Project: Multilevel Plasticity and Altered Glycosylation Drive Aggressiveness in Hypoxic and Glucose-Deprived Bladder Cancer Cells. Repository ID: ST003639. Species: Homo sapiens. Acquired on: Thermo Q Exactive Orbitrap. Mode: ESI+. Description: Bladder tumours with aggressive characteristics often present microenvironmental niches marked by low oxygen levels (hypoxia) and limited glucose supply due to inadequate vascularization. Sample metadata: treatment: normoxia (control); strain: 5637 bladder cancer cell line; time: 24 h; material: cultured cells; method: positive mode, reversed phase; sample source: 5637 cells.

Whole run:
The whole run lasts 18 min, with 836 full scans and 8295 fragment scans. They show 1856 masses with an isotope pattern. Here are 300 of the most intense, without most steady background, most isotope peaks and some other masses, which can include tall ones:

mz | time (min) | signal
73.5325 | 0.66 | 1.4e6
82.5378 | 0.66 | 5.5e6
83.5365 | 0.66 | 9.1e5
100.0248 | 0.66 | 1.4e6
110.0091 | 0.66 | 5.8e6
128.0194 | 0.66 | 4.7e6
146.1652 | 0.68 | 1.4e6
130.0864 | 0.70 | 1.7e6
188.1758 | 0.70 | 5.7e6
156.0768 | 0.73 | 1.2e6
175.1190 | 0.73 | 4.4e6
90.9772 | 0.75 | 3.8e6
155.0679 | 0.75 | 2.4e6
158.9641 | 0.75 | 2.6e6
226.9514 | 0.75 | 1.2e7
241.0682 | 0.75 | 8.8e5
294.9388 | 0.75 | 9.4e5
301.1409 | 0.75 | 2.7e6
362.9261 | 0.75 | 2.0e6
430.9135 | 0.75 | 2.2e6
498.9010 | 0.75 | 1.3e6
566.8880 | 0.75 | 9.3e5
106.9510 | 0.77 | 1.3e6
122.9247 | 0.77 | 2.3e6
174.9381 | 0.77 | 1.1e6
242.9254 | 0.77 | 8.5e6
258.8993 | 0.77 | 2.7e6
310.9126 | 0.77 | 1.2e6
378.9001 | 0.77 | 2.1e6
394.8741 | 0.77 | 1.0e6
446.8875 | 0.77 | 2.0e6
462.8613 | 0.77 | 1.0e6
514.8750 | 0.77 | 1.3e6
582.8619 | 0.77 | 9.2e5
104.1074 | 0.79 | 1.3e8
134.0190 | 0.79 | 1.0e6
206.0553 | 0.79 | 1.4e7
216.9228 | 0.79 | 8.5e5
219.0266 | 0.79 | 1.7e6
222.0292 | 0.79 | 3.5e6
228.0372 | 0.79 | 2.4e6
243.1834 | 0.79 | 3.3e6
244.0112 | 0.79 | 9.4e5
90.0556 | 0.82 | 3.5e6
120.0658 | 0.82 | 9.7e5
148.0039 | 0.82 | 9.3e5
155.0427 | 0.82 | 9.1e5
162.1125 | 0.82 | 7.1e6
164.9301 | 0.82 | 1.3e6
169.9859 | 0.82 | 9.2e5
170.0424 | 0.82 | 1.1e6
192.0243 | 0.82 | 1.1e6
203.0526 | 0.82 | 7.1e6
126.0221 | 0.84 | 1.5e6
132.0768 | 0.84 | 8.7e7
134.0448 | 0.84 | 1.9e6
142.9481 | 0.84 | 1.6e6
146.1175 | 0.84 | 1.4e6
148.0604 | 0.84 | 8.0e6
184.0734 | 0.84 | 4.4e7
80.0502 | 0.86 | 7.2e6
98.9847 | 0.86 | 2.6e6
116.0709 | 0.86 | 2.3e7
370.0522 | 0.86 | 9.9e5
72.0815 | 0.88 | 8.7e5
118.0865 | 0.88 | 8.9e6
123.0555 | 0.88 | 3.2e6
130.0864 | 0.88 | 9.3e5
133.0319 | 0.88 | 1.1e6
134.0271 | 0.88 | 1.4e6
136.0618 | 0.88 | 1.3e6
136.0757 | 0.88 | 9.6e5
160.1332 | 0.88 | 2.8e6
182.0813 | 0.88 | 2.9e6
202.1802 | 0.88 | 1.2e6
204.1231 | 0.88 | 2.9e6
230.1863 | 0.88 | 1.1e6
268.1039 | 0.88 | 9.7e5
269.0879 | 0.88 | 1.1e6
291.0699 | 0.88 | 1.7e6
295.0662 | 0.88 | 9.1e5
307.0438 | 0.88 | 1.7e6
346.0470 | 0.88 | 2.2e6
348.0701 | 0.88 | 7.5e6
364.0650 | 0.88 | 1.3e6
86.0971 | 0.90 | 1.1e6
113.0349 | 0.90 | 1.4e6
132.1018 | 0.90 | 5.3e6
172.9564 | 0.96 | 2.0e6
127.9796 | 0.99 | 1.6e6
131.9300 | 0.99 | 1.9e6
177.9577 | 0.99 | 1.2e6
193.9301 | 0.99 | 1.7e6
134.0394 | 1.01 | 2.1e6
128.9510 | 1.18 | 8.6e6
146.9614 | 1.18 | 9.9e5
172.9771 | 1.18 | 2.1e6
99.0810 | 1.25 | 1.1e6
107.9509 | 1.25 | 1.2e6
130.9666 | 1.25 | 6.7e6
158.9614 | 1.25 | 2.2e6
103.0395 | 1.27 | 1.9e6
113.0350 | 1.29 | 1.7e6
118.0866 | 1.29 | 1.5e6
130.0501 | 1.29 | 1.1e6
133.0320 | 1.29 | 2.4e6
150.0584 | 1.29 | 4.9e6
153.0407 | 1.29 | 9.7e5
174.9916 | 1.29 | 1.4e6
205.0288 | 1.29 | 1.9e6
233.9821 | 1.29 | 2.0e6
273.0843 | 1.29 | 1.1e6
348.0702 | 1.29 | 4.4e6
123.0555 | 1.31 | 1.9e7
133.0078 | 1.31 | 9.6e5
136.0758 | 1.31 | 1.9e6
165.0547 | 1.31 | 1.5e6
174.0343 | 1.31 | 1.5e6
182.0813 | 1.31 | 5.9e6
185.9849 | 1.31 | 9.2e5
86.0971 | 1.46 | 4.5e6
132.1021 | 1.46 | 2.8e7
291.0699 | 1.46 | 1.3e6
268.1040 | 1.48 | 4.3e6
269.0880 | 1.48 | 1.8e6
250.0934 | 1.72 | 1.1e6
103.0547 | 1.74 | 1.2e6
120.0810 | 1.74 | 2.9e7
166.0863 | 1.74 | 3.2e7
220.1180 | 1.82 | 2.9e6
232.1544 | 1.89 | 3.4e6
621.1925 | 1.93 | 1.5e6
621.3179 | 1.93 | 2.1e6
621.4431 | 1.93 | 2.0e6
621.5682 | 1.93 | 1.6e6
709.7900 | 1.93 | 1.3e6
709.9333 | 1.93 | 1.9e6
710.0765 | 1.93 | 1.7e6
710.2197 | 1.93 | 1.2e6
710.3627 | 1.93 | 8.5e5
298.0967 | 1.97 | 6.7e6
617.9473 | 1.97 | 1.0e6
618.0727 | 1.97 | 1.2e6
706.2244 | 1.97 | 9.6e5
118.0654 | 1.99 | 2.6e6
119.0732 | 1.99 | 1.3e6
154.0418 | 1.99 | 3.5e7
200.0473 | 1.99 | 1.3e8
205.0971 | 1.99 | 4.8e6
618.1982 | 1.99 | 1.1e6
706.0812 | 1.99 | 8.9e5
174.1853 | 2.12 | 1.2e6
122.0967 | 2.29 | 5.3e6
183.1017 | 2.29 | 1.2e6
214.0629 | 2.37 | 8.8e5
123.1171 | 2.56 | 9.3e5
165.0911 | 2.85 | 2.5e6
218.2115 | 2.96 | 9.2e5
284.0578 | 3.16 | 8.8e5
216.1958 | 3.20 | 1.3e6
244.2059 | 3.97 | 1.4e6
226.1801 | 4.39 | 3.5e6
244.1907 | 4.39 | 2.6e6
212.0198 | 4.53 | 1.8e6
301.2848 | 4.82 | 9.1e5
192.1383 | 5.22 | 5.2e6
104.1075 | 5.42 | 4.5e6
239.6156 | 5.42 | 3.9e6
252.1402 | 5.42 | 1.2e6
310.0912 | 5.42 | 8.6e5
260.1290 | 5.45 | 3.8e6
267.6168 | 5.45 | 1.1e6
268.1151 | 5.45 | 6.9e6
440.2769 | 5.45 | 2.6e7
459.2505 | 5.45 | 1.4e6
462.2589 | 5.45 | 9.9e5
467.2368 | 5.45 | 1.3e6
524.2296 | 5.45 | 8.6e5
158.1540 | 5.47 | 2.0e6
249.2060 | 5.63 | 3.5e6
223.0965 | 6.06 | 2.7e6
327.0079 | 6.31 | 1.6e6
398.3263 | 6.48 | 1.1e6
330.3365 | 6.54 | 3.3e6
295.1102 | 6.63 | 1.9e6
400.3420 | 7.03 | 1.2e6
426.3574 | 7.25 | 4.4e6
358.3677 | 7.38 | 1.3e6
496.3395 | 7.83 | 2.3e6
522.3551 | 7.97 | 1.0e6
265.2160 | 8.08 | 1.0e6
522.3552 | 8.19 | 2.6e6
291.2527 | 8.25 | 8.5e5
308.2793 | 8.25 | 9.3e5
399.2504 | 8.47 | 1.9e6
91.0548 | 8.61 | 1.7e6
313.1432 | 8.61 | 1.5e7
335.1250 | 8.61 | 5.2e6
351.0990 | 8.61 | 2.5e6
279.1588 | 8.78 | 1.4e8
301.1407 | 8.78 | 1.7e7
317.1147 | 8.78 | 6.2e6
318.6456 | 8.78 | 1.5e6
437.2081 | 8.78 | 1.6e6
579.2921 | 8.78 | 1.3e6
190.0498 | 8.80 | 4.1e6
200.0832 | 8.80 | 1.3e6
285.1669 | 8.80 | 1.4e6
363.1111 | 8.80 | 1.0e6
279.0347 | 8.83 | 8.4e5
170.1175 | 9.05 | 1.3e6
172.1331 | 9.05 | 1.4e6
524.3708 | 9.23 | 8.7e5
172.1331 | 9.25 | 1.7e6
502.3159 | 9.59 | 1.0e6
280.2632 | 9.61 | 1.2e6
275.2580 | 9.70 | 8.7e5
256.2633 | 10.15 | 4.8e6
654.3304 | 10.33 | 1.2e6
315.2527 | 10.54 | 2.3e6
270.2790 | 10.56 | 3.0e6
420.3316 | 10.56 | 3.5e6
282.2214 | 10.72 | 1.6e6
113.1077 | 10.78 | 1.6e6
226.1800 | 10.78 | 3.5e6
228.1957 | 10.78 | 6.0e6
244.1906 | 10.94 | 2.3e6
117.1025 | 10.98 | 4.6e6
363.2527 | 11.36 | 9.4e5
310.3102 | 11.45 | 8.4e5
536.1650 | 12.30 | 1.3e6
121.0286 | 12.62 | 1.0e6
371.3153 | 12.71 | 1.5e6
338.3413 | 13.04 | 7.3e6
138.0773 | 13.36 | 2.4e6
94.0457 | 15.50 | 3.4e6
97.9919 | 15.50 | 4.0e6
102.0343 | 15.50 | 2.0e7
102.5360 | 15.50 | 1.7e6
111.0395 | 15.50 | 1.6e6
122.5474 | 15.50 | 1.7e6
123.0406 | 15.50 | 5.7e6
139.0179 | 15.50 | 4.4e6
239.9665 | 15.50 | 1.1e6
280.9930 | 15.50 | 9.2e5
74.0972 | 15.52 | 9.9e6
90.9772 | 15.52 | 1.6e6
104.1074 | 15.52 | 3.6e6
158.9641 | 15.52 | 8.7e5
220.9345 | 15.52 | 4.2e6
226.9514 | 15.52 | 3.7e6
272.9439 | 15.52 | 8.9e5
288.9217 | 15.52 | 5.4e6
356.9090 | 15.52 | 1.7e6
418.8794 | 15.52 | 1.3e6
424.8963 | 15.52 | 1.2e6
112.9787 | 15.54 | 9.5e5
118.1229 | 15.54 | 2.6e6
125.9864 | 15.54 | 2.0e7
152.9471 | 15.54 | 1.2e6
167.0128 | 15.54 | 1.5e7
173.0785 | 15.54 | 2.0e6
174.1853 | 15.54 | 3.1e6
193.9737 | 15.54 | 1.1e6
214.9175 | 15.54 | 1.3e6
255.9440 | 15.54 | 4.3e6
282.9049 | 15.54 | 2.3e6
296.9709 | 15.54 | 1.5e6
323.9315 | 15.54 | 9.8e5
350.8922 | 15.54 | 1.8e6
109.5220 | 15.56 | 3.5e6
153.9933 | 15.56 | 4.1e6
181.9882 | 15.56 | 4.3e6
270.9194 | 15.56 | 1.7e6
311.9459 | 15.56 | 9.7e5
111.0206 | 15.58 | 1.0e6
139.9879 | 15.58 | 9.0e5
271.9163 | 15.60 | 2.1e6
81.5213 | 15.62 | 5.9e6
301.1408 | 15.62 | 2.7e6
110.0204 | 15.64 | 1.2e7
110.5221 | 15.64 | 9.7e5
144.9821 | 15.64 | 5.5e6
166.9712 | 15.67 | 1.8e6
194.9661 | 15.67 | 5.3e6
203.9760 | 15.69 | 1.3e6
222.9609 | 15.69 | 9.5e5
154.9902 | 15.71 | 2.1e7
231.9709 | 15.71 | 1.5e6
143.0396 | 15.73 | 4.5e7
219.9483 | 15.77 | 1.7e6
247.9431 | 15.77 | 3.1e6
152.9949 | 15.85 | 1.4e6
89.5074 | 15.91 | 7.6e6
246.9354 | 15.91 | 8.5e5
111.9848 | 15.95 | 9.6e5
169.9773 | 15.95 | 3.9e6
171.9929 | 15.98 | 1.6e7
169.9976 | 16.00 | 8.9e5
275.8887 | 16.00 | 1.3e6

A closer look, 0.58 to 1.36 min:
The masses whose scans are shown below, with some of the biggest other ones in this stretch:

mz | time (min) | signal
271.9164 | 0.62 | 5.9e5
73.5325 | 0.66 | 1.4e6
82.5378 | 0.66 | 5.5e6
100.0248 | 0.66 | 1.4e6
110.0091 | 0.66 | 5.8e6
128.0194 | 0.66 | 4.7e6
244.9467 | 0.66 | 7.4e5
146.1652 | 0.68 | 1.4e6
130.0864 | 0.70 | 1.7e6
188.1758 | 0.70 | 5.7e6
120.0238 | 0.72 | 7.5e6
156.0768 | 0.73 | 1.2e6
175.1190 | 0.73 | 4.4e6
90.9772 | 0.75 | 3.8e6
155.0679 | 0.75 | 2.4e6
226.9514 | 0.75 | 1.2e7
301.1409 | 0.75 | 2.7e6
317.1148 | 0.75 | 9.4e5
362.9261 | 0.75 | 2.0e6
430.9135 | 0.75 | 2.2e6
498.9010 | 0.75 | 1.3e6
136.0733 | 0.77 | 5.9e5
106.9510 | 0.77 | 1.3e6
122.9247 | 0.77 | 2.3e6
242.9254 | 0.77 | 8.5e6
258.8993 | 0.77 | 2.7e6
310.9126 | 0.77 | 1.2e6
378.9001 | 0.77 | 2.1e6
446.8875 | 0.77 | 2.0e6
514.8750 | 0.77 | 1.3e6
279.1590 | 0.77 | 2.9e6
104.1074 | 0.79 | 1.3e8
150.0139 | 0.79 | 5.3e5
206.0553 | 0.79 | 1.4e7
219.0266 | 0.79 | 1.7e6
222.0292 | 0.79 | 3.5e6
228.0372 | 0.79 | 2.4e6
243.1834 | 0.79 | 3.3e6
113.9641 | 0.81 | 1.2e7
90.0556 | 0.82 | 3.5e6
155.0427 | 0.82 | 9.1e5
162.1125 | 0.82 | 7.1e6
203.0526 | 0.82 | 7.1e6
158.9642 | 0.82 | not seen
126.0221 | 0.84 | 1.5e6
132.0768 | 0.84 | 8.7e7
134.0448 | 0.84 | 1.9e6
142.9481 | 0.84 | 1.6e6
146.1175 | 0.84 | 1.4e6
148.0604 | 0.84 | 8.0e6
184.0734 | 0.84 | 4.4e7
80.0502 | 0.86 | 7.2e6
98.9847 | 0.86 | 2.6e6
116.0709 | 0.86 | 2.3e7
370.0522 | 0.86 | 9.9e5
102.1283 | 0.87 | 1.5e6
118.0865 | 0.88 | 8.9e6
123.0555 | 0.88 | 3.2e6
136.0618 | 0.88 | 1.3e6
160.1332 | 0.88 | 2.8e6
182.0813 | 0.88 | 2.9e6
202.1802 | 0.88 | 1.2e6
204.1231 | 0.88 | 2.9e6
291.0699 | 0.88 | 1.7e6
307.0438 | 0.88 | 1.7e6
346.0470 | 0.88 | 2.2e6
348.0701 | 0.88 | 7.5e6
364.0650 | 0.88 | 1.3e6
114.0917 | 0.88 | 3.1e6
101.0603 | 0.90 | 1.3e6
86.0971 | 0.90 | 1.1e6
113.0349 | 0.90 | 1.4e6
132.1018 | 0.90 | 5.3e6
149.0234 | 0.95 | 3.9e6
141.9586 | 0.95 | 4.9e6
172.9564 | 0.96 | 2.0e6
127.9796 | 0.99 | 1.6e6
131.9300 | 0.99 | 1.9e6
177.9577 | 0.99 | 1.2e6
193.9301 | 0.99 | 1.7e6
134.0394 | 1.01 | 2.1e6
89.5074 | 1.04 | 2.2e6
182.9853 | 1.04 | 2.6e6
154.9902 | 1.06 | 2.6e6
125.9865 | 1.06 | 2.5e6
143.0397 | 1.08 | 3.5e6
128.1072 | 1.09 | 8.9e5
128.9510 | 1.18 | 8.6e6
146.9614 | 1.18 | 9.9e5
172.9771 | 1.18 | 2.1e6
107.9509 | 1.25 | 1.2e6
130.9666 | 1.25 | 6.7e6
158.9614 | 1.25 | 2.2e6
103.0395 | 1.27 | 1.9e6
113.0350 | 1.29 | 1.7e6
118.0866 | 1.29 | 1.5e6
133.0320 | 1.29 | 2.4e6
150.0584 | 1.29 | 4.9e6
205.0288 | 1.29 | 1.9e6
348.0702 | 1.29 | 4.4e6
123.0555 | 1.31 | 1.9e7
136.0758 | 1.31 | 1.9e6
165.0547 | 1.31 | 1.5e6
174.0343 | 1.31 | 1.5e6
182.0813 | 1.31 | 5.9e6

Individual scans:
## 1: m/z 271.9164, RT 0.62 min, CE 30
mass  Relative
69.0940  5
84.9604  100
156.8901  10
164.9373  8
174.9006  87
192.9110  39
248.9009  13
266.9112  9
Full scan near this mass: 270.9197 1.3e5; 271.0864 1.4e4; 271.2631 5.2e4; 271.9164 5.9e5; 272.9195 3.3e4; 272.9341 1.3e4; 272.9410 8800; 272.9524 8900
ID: Likely inorganic or metal-containing ion. (p = 0.80)

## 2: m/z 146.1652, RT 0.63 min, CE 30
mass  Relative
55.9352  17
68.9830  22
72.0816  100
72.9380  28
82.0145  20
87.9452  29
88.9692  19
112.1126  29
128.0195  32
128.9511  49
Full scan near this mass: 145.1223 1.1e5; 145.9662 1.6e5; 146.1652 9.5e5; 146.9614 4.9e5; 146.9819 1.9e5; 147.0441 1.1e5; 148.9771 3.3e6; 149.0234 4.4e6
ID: [M+H]+ of C7H19N3, probably spermidine, NCCCCNCCCN. Much of the strong signal is not assigned to this ion.

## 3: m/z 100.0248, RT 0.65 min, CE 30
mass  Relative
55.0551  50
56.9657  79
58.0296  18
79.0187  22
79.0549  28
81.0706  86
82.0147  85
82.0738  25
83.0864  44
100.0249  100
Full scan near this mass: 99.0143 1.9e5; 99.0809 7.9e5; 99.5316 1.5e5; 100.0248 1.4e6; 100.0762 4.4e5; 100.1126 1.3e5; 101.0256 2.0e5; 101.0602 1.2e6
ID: Neutral losses: H2O to 82.0147.

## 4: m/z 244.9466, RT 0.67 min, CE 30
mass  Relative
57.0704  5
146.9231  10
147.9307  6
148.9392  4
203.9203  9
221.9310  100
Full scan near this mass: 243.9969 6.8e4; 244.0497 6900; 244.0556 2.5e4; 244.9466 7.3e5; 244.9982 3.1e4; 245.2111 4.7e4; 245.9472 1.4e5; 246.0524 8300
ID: Likely inorganic or metal-containing ion. (p = 0.80)

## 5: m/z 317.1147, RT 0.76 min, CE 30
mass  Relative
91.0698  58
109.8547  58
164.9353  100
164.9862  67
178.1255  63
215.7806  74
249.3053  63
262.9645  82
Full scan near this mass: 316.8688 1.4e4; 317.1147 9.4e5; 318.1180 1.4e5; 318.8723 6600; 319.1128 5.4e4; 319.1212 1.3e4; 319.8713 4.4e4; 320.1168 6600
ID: Composition C16H22KO4+; not identified further. This ion alone may not settle the call. Much of the strong signal is not assigned to this ion.

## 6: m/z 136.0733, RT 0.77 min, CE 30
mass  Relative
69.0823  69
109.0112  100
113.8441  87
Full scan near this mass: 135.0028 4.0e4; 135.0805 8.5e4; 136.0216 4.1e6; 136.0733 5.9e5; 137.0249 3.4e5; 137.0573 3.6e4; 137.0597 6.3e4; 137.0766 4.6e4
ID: Ion formula probably C6H11NNaO+. This ion alone may not settle the call. The spectrum may be mixed.

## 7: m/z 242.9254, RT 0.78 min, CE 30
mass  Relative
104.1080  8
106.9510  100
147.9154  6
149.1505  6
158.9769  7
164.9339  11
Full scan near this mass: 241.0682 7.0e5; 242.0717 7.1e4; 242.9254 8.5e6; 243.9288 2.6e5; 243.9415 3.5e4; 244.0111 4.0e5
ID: Likely inorganic or metal-containing ion. (p = 0.65)

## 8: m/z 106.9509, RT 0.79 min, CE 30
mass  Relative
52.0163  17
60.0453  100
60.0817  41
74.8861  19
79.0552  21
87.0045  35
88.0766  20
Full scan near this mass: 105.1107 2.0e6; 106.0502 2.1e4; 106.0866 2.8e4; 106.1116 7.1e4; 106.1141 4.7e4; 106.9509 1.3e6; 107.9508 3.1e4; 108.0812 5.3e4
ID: Not annotated.

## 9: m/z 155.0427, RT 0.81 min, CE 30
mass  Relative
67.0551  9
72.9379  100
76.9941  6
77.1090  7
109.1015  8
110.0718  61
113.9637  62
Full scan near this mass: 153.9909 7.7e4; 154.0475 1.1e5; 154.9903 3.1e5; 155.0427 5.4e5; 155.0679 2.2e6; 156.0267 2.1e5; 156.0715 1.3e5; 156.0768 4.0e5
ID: Unassigned. The spectrum may be mixed.

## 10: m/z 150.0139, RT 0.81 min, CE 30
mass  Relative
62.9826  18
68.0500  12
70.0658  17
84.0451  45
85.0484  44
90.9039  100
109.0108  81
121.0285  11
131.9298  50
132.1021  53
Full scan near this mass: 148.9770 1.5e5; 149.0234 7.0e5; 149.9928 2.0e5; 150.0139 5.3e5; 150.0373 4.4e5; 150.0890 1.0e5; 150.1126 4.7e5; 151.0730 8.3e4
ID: No confident match or formula. The spectrum may be mixed.

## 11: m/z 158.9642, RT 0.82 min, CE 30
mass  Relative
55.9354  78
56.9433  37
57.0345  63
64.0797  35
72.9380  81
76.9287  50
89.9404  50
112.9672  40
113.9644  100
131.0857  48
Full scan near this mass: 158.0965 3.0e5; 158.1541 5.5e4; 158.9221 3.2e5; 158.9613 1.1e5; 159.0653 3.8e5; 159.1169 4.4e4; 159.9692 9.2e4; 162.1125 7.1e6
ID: Likely salt cluster ion. (p = 0.65) The spectrum may be mixed.

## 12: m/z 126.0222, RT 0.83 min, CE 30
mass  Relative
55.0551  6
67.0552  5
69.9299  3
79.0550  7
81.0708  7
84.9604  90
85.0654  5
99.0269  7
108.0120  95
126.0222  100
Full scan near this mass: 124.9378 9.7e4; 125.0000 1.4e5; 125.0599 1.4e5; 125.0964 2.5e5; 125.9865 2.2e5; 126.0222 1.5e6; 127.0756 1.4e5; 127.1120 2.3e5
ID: [M+H]+ of C2H7NO3S, probably Taurine, NCCS(=O)(=O)O. (p = 0.89). Likely class: Organic sulfonic acids and derivatives.
Peak assignments:
108.0120 C2H6NO2S+
126.0222 precursor
Structure candidates for C2H7NO3S [M+H]+, most likely first:
Taurine, NCCS(=O)(=O)O: 0.89
something else: 0.11

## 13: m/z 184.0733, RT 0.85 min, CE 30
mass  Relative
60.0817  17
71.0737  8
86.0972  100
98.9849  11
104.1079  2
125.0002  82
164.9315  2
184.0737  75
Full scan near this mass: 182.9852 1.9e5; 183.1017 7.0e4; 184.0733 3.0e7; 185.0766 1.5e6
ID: C7H15KNO2+; most likely C7H15NO2 as [M+K]+. No structure assigned. This ion alone may not settle the call. (p = 0.89).
Peak assignments:
60.0817 C3H10N+
86.0972 C5H12N+
98.9849 C2H4KO2+
125.0002 C4H6KO2+
184.0737 precursor

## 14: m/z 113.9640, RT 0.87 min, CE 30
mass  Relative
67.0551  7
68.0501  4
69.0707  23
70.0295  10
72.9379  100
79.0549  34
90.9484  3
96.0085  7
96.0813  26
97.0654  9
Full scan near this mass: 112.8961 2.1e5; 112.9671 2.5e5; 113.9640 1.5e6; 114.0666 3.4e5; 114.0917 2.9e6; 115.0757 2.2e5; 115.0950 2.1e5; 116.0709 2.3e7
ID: Reads as iron adduct ion (FeC2H4NO+). A better scan would help confirm this. (p = 0.95) The spectrum may be mixed.

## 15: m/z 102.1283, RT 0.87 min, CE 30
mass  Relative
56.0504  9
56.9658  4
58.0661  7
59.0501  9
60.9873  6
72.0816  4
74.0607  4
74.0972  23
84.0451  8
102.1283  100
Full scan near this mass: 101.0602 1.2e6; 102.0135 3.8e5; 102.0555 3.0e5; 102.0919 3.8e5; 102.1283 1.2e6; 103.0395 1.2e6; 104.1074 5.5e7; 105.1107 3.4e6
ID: Ion formula probably C6H16N+. A better scan would help confirm this. The spectrum may be mixed.

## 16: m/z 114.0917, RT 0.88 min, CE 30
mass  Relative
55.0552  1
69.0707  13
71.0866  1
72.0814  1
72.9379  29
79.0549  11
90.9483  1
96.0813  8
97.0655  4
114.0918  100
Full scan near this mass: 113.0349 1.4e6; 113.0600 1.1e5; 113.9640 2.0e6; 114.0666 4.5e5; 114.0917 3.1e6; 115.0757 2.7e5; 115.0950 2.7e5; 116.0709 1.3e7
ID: Composition C6H12NO+; not identified further. (p = 1.00).
Peak assignments:
69.0707 C5H9+
79.0549 C6H7+
96.0813 C6H10N+
97.0655 C6H9O+
114.0918 precursor

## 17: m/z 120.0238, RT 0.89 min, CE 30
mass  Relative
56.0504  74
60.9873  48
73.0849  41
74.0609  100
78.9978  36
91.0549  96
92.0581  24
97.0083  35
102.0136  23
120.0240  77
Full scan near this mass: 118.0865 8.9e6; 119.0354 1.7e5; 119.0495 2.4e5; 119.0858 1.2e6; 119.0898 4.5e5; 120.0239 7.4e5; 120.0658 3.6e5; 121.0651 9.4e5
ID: Neutral losses: H2O to 102.0136. Low-mass fragments fit 56.0504 C3H6N+.

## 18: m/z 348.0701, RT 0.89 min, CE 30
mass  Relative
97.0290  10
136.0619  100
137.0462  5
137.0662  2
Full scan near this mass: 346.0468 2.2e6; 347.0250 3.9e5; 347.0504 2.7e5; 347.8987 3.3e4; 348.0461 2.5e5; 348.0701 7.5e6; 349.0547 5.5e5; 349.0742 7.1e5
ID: [M+H]+ of C10H14N5O7P, probably adenosine 5'-monophosphate, Nc1ncnc2c1ncn2C1OC(COP(=O)(O)O)C(O)C1O. (p = 0.79). Likely class: Purine nucleotides.
Peak assignments:
97.0290 C5H5O2+
137.0462 C5H5N4O+
Structure candidates for C10H14N5O7P [M+H]+, most likely first:
adenosine 5'-monophosphate, Nc1ncnc2c1ncn2C1OC(COP(=O)(O)O)C(O)C1O: 0.79
2'-Adenylic acid, Nc1ncnc2c1ncn2C1OC(CO)C(O)C1OP(=O)(O)O: 0.05
3'-AMP, Nc1ncnc2c1ncn2C1OC(CO)C(OP(=O)(O)O)C1O: 0.04
7-(5-O-phosphono-ribofuranosyl)-7H-purin-2-amine, N=c1nc2ncn(C3OC(COP(=O)(O)O)C(O)C3O)c2c[nH]1: 0.03
something else: 0.09

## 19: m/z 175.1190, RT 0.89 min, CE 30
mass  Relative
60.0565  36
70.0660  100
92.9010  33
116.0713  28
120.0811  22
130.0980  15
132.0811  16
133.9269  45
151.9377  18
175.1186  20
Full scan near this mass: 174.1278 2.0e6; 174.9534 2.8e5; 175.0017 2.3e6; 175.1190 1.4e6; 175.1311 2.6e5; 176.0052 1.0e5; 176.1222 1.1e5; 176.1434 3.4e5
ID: [M+H]+ of C6H14N4O2, probably Arginine, NC(N)=NCCCC(N)C(=O)O. (p = 0.85) Likely class: Carboxylic acids and derivatives. The spectrum may be mixed.
Peak assignments:
70.0660 C4H8N+
116.0713 C5H10NO2+ (piece *CCCC(N)C(=O)O)
130.0980 C5H12N3O+
175.1186 precursor
Structure candidates for C6H14N4O2 [M+H]+, most likely first:
Arginine, NC(N)=NCCCC(N)C(=O)O: 0.85
something else: 0.15

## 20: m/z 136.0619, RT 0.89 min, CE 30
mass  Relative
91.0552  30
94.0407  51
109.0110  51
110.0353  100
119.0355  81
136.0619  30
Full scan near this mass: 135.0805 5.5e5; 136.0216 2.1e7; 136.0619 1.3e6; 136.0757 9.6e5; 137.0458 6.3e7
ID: Elutes with scan 18, whose fragments include this mass, so it may be a piece broken off in the ion source. From this scan alone: Composition C5H6N5+; not identified further. Possibly formed in the source. The spectrum may be mixed.

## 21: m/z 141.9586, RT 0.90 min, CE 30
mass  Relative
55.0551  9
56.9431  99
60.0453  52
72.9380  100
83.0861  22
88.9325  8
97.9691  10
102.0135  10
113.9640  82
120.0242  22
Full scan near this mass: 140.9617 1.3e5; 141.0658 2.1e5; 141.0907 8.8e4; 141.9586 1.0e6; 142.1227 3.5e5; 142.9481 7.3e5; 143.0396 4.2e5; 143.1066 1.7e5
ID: Likely inorganic or metal-containing ion. (p = 0.80)

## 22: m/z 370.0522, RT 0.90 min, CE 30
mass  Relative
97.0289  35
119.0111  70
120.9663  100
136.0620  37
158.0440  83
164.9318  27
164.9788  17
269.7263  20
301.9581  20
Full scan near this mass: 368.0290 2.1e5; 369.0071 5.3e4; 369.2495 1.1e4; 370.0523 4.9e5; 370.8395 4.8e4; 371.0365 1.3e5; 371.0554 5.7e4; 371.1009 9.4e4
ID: Appears at about the same time as scan 18, and the two masses fit one molecule, C10H14N5O7P, as [M+H]+ there and [M+Na]+ here. [M+Na]+ of C10H14N5O7P; best candidate, uncertain: adenosine 5'-monophosphate, Nc1ncnc2c1ncn2C1OC(COP(=O)(O)O)C(O)C1O. (p = 0.66). Likely class: Purine nucleotides.
Peak assignments:
97.0289 C5H5O2+
119.0111 C5H4NaO2+
Structure candidates for C10H14N5O7P [M+Na]+, most likely first:
adenosine 5'-monophosphate, Nc1ncnc2c1ncn2C1OC(COP(=O)(O)O)C(O)C1O: 0.66
3'-AMP, Nc1ncnc2c1ncn2C1OC(CO)C(OP(=O)(O)O)C1O: 0.03
something else: 0.31

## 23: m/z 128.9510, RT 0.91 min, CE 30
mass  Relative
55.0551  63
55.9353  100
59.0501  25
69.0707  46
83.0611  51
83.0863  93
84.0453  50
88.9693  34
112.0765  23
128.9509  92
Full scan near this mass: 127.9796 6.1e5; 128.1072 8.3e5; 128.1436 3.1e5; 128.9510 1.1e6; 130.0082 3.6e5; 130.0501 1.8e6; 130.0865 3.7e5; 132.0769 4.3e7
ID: Reads as iron adduct ion (FeC2H3NO2+). A better scan would help confirm this. (p = 0.95)

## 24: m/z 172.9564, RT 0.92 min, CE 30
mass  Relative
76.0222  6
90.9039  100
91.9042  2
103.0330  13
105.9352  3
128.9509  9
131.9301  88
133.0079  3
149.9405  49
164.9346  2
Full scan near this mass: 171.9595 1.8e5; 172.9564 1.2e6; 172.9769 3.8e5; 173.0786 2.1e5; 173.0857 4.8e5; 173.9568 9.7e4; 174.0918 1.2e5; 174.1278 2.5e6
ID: Likely inorganic or metal-containing ion. (p = 0.80)

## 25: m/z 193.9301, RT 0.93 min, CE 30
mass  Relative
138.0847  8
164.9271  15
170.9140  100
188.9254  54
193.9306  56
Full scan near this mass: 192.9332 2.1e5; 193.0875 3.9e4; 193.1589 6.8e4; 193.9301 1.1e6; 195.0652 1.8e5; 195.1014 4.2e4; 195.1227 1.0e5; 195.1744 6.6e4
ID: Likely inorganic or metal-containing ion. A better scan would help confirm this. (p = 0.78)

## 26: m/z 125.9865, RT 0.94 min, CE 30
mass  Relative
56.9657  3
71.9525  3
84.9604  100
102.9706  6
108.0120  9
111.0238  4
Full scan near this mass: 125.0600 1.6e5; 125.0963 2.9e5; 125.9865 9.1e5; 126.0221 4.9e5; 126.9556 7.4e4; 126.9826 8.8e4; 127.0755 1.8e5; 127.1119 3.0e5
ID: Likely inorganic or metal-containing ion. A better scan would help confirm this. (p = 0.78)

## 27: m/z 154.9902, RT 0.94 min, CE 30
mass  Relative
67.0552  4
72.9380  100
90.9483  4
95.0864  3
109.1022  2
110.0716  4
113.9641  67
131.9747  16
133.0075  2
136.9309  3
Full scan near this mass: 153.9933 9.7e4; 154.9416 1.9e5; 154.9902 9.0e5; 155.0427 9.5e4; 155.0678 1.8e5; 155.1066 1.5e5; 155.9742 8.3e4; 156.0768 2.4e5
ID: Likely inorganic or metal-containing ion. (p = 0.80)

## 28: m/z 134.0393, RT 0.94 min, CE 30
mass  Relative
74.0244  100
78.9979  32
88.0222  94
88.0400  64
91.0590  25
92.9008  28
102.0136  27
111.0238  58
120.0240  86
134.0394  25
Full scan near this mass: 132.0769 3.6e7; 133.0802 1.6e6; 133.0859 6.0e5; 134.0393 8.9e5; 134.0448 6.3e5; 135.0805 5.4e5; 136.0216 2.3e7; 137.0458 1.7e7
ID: Unassigned. The spectrum may be mixed.

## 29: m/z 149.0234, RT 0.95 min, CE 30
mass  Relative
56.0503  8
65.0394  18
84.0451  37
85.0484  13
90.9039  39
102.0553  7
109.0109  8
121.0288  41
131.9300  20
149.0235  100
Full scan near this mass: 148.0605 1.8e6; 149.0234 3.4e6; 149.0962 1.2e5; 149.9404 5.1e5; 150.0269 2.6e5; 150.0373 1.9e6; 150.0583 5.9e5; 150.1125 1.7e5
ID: Composition C8H5O3+; not identified further. Possibly formed in the source.

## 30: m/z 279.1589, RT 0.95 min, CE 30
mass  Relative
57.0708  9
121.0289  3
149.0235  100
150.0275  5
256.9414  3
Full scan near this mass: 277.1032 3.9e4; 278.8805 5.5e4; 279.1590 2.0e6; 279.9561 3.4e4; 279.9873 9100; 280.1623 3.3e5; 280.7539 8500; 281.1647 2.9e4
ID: [M+H]+ of C16H22O4; a weak lead is Dibutyl phthalate, CCCCOC(=O)c1ccccc1C(=O)OCCCC or something close to it. (p = 0.68). Likely class: Benzene and substituted derivatives.
Peak assignments:
57.0708 C4H9+
149.0235 C8H5O3+

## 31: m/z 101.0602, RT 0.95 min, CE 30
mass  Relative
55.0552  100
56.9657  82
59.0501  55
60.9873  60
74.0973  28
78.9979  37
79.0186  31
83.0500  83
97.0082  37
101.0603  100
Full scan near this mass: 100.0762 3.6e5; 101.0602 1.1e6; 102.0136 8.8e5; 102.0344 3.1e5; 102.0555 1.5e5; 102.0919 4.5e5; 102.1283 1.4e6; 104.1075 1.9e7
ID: C5H9O2+; most likely C5H8O2 as [M+H]+. No structure assigned.

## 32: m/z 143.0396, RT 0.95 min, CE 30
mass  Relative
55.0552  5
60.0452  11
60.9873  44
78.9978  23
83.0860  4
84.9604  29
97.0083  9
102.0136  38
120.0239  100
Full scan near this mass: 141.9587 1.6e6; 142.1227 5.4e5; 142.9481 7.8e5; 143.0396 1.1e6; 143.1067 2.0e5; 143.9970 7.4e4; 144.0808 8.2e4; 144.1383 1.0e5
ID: Low-mass fragments fit 55.0552 C4H7+. The spectrum may be mixed.

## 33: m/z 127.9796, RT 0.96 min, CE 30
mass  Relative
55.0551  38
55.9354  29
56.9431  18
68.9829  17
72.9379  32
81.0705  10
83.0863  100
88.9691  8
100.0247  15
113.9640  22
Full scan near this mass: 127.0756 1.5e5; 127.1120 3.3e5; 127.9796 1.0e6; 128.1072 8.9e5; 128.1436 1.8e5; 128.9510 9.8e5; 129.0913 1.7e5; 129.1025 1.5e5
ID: Not annotated. The spectrum may be mixed.

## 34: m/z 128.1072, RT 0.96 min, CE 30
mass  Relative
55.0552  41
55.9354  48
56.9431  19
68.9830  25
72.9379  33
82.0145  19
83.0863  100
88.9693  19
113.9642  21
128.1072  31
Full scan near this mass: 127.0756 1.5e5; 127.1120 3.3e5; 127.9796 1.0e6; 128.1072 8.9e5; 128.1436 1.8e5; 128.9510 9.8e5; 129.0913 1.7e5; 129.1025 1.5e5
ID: Ion formula probably C7H14NO+. A better scan would help confirm this. The spectrum may be mixed.

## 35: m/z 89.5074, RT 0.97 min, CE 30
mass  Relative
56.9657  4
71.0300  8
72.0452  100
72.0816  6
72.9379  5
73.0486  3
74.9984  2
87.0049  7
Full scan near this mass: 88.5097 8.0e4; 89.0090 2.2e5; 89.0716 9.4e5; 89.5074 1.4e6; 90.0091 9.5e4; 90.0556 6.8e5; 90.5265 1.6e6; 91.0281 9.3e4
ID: Unassigned. The spectrum may be mixed.

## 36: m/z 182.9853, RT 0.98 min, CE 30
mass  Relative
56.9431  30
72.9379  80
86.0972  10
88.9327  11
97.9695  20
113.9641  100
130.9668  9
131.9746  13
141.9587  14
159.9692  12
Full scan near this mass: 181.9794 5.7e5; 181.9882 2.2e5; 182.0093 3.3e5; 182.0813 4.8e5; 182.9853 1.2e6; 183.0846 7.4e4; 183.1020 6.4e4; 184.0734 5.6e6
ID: Likely inorganic or metal-containing ion. (p = 0.80)

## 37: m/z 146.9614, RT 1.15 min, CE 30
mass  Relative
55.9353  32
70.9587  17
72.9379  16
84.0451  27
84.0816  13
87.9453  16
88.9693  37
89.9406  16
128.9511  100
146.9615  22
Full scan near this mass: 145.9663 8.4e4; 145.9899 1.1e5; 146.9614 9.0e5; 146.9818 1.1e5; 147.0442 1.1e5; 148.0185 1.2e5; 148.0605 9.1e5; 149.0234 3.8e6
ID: Likely inorganic or metal-containing ion. (p = 0.80)

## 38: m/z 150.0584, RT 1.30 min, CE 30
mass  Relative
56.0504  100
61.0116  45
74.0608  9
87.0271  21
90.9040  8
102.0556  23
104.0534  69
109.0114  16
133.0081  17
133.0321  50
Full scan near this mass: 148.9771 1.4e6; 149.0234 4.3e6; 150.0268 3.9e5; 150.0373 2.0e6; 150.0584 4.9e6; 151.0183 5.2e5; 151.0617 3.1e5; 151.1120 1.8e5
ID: Putatively Methionine (C5H11NO2S, [M+H]+): CSCCC(N)C(=O)O. Class: Organic acids and derivatives / Carboxylic acids and derivatives.
Peak assignments:
56.0504 C3H6N+
61.0116 C2H5S+
74.0608 C3H8NO+
87.0271 C4H7S+
102.0556 C4H8NO2+
104.0534 C4H10NS+
133.0321 C5H9O2S+

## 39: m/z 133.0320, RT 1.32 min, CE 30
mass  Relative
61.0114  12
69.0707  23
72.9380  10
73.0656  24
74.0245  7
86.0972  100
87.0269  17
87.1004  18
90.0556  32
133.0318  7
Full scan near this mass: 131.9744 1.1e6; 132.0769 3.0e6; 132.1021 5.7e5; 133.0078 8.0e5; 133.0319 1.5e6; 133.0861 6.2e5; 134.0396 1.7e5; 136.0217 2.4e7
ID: Appears at about the same time as scan 38, and the two masses fit one molecule, C5H11NO2S, as [M+H]+ there and [M+H-NH3]+ here. Going by this scan only: Low-mass fragments fit 73.0656 C4H9O+, 69.0707 C5H9+. The spectrum may be mixed.

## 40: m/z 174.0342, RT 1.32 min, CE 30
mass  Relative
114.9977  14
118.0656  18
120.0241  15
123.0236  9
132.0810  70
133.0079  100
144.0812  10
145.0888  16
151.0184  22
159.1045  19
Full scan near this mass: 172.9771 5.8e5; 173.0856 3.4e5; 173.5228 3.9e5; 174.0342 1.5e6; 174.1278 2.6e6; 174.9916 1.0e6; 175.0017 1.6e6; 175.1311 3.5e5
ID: No confident match or formula. The spectrum may be mixed.

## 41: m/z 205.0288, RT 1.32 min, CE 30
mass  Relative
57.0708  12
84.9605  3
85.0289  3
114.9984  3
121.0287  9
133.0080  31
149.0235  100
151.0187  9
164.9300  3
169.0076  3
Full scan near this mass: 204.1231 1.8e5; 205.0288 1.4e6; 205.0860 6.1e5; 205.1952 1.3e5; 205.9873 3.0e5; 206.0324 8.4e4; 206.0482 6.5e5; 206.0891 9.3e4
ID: Reads as calcium adduct ion (CaC8H9N2O2+). (p = 0.69)

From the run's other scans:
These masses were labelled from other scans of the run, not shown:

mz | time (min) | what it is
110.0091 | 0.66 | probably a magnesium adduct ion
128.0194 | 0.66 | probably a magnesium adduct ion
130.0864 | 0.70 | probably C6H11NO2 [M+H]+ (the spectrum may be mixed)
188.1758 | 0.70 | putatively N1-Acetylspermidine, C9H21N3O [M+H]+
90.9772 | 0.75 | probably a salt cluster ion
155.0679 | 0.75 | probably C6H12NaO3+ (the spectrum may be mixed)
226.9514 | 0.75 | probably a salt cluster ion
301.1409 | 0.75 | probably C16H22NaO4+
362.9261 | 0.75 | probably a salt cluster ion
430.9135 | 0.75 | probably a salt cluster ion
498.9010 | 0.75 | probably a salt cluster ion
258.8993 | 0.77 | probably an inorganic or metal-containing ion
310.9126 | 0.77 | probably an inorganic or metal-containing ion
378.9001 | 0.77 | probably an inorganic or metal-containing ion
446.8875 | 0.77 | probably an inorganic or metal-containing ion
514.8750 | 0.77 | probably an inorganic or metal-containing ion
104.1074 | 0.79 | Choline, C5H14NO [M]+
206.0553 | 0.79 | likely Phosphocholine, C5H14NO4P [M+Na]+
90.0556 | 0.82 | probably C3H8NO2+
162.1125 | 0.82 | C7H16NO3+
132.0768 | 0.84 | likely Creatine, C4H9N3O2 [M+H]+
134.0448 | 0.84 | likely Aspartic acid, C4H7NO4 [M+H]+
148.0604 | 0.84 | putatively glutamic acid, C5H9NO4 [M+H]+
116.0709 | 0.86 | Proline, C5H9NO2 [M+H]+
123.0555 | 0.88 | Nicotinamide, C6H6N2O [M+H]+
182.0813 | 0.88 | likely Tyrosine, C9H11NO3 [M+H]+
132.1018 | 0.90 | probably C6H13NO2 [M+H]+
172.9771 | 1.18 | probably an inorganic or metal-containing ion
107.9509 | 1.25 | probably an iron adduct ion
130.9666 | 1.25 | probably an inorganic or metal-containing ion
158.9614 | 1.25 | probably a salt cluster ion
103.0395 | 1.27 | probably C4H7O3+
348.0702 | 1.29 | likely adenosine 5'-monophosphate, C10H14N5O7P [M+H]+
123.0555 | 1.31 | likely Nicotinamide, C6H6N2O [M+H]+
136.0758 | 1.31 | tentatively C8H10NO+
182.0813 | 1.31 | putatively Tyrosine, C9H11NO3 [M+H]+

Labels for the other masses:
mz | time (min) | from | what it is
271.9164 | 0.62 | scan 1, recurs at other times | probably an inorganic or metal-containing ion (perhaps background, or a peak's tail)
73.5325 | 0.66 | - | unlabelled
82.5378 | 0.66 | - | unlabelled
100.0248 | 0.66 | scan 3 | unlabelled
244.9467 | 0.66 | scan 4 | probably an inorganic or metal-containing ion
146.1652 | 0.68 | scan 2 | likely spermidine, C7H19N3 [M+H]+ (the spectrum may be mixed)
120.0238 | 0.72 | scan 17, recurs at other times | unlabelled (perhaps background, or a peak's tail)
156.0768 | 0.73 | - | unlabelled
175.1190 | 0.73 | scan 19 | likely Arginine, C6H14N4O2 [M+H]+ (the spectrum may be mixed)
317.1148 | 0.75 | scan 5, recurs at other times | probably C16H22KO4+ (the spectrum may be mixed) (perhaps background, or a peak's tail)
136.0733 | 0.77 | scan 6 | tentatively C6H11NNaO+ (the spectrum may be mixed)
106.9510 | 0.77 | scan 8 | unlabelled
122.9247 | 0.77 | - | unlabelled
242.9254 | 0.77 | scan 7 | probably an inorganic or metal-containing ion
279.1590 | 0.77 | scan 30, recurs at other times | tentatively Dibutyl phthalate or an isomer, C16H22O4 [M+H]+, usually a lab contaminant (perhaps background, or a peak's tail)
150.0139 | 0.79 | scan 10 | unlabelled
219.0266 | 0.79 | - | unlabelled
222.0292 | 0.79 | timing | probably [M+K]+ of the molecule that gives 206.0553 (likely Phosphocholine)
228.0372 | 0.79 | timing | probably [M+2Na-H]+ of the molecule that gives 206.0553 (likely Phosphocholine)
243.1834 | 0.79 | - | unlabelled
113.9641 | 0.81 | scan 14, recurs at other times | probably an iron adduct ion (perhaps background, or a peak's tail)
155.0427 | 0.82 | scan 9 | unlabelled
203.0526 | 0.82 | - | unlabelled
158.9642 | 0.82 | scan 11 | probably a salt cluster ion (not in the survey scan, so doubtful)
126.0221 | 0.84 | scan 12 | likely Taurine, C2H7NO3S [M+H]+
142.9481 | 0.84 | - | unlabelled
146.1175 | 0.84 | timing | probably [M+H]+ of the molecule that gives 184.0734 (C7H15NO2)
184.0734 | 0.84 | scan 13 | probably C7H15NO2 [M+K]+
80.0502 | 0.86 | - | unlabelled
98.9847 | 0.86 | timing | probably an in-source fragment of the molecule that gives 184.0734 (C7H15NO2)
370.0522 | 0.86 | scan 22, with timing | probably [M+Na]+ of the molecule that gives 348.0701 (likely adenosine 5'-monophosphate)
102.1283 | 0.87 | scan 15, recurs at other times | tentatively C6H16N+ (the spectrum may be mixed) (perhaps background, or a peak's tail)
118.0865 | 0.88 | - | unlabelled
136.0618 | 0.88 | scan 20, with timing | C5H6N5+, probably an in-source fragment of the molecule that gives 348.0701 (likely adenosine 5'-monophosphate)
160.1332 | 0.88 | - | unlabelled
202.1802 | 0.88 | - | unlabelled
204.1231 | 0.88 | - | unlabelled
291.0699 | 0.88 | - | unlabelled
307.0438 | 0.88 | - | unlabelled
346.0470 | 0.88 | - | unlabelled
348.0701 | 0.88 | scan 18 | likely adenosine 5'-monophosphate, C10H14N5O7P [M+H]+
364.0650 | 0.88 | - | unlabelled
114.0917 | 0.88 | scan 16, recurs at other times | C6H12NO+ (perhaps background, or a peak's tail)
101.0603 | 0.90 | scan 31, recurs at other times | probably C5H8O2 [M+H]+ (perhaps background, or a peak's tail)
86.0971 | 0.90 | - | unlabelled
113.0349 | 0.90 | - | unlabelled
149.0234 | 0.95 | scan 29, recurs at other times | probably C8H5O3+ (perhaps background, or a peak's tail)
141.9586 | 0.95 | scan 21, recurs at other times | probably an inorganic or metal-containing ion (perhaps background, or a peak's tail)
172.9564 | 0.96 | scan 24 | probably an inorganic or metal-containing ion
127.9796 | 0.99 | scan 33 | unlabelled
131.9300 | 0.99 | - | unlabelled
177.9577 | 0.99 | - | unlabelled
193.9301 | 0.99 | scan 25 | probably an inorganic or metal-containing ion
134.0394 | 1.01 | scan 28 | unlabelled
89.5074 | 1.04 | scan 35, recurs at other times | unlabelled (perhaps background, or a peak's tail)
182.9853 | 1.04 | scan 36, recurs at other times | probably an inorganic or metal-containing ion (perhaps background, or a peak's tail)
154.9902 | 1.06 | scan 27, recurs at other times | probably an inorganic or metal-containing ion (perhaps background, or a peak's tail)
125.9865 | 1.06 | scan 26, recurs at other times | probably an inorganic or metal-containing ion (perhaps background, or a peak's tail)
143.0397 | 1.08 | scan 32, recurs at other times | unlabelled (perhaps background, or a peak's tail)
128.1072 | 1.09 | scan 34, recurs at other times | tentatively C7H14NO+ (the spectrum may be mixed) (perhaps background, or a peak's tail)
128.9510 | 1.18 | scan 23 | probably an iron adduct ion
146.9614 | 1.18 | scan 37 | probably an inorganic or metal-containing ion
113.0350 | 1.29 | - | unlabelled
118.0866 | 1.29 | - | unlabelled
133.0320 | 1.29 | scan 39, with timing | probably [M+H-NH3]+ of the molecule that gives 150.0584 (putatively Methionine)
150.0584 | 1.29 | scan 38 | putatively Methionine, C5H11NO2S [M+H]+
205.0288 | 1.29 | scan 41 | probably a calcium adduct ion
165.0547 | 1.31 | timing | probably [M+H-NH3]+ of the molecule that gives 182.0813 (putatively Tyrosine)
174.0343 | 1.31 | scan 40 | unlabelled

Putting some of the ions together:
- At 0.79 min, 3 masses probably come from one molecule, likely Phosphocholine (C5H14NO4P): 206.0553 [M+Na]+, 222.0292 [M+K]+ and 228.0372 [M+2Na-H]+.
- At 0.84 min, 3 masses probably come from one molecule, C7H15NO2: 184.0734 [M+K]+, 146.1175 [M+H]+ and 98.9847 fragment.
- At 0.88 min, 3 masses probably come from one molecule, likely adenosine 5'-monophosphate (C10H14N5O7P): 348.0701 [M+H]+, 370.0522 [M+Na]+ and 136.0618 fragment.
- At 1.29 min, 2 masses probably come from one molecule, putatively Methionine (C5H11NO2S): 150.0584 [M+H]+ and 133.0320 [M+H-NH3]+.
- At 1.31 min, 2 masses probably come from one molecule, putatively Tyrosine (C9H11NO3): 182.0813 [M+H]+ and 165.0547 [M+H-NH3]+.